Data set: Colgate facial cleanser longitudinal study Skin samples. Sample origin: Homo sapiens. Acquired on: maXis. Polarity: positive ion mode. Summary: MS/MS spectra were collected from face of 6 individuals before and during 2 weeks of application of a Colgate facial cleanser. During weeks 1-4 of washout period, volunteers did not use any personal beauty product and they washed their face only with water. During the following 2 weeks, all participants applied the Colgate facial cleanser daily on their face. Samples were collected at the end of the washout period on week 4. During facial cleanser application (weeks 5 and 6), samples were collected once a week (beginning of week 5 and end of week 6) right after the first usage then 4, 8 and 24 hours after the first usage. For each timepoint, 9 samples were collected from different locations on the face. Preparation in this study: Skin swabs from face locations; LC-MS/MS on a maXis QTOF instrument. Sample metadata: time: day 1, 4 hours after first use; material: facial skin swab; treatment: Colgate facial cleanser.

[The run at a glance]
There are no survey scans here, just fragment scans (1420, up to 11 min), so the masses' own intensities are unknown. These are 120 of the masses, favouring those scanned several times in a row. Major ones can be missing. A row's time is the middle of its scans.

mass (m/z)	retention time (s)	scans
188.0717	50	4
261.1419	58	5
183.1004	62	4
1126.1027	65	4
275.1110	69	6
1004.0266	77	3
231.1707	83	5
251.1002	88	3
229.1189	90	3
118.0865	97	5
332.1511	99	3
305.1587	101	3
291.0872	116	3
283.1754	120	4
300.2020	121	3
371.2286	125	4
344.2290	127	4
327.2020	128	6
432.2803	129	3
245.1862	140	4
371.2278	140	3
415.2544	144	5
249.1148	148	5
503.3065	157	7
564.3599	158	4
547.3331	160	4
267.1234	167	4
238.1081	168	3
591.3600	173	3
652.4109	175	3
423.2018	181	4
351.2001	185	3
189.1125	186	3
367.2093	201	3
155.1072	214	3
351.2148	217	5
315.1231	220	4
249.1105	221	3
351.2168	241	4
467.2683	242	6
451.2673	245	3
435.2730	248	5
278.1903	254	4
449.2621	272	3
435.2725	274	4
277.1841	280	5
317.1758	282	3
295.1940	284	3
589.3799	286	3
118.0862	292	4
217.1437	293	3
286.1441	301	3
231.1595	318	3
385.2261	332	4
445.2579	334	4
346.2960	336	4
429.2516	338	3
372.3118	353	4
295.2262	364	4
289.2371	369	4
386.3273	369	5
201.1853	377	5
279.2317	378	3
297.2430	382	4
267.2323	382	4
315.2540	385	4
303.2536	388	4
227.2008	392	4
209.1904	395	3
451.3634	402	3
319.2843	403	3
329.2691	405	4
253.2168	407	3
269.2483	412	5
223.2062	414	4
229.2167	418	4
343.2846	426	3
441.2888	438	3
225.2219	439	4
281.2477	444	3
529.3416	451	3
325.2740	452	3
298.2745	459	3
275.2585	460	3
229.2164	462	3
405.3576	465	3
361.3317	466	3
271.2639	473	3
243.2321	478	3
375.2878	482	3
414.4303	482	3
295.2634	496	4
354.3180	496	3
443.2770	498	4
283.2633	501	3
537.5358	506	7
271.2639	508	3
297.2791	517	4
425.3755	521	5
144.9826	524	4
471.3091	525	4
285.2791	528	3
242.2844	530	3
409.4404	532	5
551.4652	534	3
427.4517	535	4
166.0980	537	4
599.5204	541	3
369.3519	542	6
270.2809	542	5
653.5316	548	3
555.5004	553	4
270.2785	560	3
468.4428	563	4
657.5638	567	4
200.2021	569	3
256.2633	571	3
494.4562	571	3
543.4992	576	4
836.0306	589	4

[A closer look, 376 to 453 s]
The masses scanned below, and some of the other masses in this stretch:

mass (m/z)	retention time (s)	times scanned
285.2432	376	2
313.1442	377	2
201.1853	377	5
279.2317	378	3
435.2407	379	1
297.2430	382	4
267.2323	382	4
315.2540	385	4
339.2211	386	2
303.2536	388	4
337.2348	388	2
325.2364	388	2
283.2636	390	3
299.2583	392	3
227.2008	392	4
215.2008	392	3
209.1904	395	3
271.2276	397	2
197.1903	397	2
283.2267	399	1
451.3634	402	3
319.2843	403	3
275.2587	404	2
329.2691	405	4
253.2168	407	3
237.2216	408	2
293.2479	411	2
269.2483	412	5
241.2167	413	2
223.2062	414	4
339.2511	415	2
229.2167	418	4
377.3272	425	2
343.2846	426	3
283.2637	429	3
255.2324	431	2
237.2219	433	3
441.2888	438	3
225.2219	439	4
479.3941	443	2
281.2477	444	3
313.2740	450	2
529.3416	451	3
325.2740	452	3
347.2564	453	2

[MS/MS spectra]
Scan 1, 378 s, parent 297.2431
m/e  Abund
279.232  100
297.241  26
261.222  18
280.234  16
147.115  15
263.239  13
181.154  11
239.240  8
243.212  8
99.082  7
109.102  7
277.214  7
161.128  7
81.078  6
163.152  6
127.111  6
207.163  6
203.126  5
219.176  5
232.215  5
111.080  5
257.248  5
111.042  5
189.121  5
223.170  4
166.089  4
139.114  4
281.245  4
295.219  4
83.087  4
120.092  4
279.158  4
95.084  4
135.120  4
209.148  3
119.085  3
Ion formula C18H33O3+; adduct and structure open. Class: Fatty Acyls.

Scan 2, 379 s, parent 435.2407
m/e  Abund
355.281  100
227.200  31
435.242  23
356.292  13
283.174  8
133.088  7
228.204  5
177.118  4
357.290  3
Ion C19H40NaO7S+, likely [M+Na]+ of C19H40O7S; structure open.
Ranked candidates for C19H40O7S [M+Na]+: 2-[2-(2-tridecoxyethoxy)ethoxy]ethyl hydrogen sulfate, CCCCCCCCCCCCCOCCOCCOCCOS(=O)(=O)O: 46%; something else: 54%

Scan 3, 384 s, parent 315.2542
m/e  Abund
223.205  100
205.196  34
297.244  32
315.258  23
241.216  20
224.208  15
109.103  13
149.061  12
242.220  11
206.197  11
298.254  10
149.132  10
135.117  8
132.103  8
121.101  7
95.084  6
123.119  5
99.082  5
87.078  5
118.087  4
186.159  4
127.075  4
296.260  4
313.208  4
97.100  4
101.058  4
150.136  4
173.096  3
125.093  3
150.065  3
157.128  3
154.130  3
Ion C18H35O4+, likely [M+H]+ of C18H34O4; structure open. Class: Glycerolipids.

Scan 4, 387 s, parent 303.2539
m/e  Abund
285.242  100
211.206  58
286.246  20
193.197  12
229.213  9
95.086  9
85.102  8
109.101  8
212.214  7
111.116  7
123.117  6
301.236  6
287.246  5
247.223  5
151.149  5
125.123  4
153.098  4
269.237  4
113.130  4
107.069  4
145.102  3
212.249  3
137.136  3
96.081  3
[M+H]+ of C17H34O4. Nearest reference: MG 14:0; the fit is partial. (monoacylglycerol)

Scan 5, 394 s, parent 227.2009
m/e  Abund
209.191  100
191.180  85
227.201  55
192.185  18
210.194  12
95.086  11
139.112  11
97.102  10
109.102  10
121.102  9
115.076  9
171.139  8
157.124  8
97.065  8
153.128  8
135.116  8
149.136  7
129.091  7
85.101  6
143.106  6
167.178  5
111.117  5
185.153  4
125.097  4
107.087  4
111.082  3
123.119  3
Fragments: 209.191 C14H25O+, 191.180 C14H23+, 95.086 C7H11+. Ion formula C14H27O2+; adduct and structure open. Class: Lactones.

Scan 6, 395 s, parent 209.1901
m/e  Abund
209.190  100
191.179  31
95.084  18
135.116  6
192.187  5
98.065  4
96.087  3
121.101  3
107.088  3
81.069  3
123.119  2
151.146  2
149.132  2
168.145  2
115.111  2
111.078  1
Ion formula C14H25O+; adduct and structure open. Class: Fatty Acyls.

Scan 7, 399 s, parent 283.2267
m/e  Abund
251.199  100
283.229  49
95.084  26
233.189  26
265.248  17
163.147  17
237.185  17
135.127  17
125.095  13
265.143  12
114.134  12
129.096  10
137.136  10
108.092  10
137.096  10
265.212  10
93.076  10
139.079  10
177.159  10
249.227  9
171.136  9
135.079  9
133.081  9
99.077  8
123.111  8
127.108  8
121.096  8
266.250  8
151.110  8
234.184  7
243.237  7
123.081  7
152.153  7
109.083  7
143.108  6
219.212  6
Fragment formulas: 251.199 C16H27O2+, 233.189 C16H25O+, 163.147 C12H19+. Ion formula C17H31O3+; adduct and structure open.
Ranked candidates for C17H30O3 [M+H]+: 3-oxo-2-pentylcyclopentane-1-hexanoic acid methyl ester, CCCCCC1C(=O)CCC1CCCCCC(=O)OC: 18%; methyl 7-(2-butyl-5-oxocyclopentyl)heptanoate, CCCCC1CCC(=O)C1CCCCCCC(=O)OC: 8%; something else: 74%

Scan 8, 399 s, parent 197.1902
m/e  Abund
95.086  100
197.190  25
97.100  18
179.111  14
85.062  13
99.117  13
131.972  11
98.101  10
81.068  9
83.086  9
Assigned product ions: 99.117 C7H15+, 97.100 C7H13+, 95.086 C7H11+, 83.086 C6H11+. Ion formula C13H25O+; adduct and structure open.
Ranked candidates for C13H26O2 [M+H-H2O]+: Tridecanoic acid, CCCCCCCCCCCCC(=O)O: 8%; CCCCCCCCCC(=O)CC(C)O (in silico): 7%; something else: 85%

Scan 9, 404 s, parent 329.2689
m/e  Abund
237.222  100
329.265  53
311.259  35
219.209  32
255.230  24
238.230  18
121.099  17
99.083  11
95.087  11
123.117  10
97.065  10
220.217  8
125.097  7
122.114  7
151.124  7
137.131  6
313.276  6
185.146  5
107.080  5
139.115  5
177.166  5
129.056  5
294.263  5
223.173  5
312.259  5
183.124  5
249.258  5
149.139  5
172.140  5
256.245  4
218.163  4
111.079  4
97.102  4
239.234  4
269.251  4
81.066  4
Ion C19H37O4+, likely [M+H]+ of C19H36O4; structure open.

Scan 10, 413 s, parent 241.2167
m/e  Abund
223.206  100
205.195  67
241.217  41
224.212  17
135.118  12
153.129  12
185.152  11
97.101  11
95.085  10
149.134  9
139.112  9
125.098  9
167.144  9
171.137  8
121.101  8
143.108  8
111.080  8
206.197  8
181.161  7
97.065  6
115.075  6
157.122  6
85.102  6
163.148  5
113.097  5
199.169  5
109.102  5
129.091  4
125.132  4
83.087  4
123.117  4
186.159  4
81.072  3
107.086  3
Ion C15H29O2+, likely [M+H]+ of C15H28O2; structure open.

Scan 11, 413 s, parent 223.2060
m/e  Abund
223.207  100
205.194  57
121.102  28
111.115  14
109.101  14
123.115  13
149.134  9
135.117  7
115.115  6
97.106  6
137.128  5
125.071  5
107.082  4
Elutes with scan 10, and together they fit one molecule, C15H28O2, as [M+H]+ there and [M+H-H2O]+ here. That would make the ion C15H27O+.

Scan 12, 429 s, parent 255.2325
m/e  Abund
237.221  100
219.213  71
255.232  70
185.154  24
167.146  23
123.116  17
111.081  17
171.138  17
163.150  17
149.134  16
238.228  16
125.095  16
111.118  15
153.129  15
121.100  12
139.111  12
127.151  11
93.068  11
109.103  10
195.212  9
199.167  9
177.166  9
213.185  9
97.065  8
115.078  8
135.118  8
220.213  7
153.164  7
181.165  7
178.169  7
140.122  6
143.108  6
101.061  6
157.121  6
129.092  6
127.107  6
Assigned product ions: 237.221 C16H29O+, 185.154 C11H21O2+, 123.116 C9H15+. Ion formula C16H31O2+; adduct and structure open.

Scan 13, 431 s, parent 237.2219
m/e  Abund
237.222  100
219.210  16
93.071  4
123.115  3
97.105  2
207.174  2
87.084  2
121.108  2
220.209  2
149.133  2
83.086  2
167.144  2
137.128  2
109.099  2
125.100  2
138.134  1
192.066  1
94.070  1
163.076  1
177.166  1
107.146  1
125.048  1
Ion formula C16H29O+; adduct and structure open. Possibly formed in the source.

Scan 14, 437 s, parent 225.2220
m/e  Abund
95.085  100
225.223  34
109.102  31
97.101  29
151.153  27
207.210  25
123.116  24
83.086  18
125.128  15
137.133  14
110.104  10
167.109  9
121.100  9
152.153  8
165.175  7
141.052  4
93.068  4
Fragments: 207.210 C15H27+, 123.116 C9H15+, 109.102 C8H13+, 97.101 C7H13+, 95.085 C7H11+, 83.086 C6H11+. Ion formula C15H29O+; adduct and structure open.

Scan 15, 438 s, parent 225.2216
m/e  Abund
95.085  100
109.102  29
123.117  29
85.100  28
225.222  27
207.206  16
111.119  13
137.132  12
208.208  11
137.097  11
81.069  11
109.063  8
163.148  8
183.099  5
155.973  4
Ion formula C15H29O+; adduct and structure open.

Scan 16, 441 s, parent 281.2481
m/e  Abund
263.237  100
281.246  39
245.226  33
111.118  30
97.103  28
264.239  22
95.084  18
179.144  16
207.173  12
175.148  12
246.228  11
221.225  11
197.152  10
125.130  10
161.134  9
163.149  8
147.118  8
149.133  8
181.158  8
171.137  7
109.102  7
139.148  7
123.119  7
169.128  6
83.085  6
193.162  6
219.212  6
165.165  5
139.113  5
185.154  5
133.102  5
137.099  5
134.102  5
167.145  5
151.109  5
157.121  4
Ion C18H33O2+, likely [M+H]+ of C18H32O2; structure open.

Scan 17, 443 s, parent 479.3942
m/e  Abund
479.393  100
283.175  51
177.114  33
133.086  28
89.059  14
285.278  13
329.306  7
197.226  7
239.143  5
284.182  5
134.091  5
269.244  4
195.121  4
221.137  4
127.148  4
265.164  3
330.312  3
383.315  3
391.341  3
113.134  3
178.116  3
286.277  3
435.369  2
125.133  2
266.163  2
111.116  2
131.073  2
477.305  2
Ion C26H55O7+, likely [M+H]+ of C26H54O7; structure open. Class: Organooxygen compounds.
Ranked candidates for C26H54O7 [M+H]+: 3,6,9,12,15,18-Hexaoxadotriacontan-1-ol, CCCCCCCCCCCCCCOCCOCCOCCOCCOCCOCCO: 47%; something else: 53%

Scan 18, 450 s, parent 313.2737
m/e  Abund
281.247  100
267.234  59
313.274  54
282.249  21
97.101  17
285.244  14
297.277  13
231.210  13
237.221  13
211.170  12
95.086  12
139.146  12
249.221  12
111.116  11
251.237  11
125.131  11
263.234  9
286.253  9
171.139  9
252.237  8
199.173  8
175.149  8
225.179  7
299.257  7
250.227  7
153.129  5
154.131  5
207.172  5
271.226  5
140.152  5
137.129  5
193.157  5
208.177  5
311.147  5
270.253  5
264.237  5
Assigned product ions: 281.247 C18H33O2+, 97.101 C7H13+. Ion formula C19H37O3+; adduct and structure open.

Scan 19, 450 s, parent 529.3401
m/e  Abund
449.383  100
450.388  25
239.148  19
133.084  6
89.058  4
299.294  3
Ion C25H53O9S+, likely [M+H]+ of C25H52O9S; structure open. Class: Organic sulfuric acids and derivatives.
Ranked candidates for C25H52O9S [M+H]+: CCCCCCCCCCCCCCCOCCOCCOCCOCCOCCOS(=O)(=O)O: 46%; something else: 54%

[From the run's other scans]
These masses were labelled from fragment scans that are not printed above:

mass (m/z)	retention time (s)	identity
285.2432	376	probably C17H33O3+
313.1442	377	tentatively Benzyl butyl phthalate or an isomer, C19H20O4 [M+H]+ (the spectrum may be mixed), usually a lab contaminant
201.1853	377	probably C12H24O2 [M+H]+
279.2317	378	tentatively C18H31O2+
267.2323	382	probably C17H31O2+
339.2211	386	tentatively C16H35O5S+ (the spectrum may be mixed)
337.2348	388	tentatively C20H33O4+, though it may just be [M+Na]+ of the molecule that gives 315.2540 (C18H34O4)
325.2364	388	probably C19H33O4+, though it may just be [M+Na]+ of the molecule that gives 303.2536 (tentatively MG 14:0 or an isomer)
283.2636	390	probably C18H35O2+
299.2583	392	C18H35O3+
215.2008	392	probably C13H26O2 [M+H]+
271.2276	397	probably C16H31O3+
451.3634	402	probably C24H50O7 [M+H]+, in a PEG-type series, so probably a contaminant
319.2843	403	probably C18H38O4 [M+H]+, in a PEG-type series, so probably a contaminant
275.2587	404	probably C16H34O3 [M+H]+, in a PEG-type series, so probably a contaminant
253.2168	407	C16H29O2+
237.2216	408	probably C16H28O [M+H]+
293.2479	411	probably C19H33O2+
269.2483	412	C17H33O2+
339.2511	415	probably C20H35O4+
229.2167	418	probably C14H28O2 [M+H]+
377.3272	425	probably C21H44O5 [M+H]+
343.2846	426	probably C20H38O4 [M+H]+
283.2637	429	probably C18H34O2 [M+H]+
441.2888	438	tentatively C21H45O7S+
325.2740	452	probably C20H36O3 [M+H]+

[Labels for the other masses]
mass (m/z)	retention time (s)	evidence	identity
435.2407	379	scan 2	probably C19H40O7S [M+Na]+
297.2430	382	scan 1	C18H33O3+
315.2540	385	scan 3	probably C18H34O4 [M+H]+
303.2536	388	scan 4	tentatively MG 14:0 or an isomer, C17H34O4 [M+H]+
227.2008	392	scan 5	C14H27O2+
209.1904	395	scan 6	C14H25O+
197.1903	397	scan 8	C13H25O+
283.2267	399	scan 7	C17H31O3+
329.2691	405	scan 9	probably C19H36O4 [M+H]+
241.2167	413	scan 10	probably C15H28O2 [M+H]+
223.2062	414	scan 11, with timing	probably [M+H-H2O]+ of the molecule that gives 241.2167 (C15H28O2)
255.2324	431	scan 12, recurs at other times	C16H31O2+ (perhaps background, or a peak's tail)
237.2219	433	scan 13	C16H29O+
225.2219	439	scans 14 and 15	C15H29O+
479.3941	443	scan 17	probably C26H54O7 [M+H]+, in a PEG-type series, so probably a contaminant
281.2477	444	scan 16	probably C18H32O2 [M+H]+
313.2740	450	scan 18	C19H37O3+
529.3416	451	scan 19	probably C25H52O9S [M+H]+
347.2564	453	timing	probably [M+Na]+ of the molecule that gives 325.2740 (C20H36O3)

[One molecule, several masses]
- At 413 s, 2 masses probably come from one molecule, C15H28O2: 241.2167 [M+H]+ and 223.2062 [M+H-H2O]+.
- At 452 s, 2 masses probably come from one molecule, C20H36O3: 325.2740 [M+H]+ and 347.2564 [M+Na]+.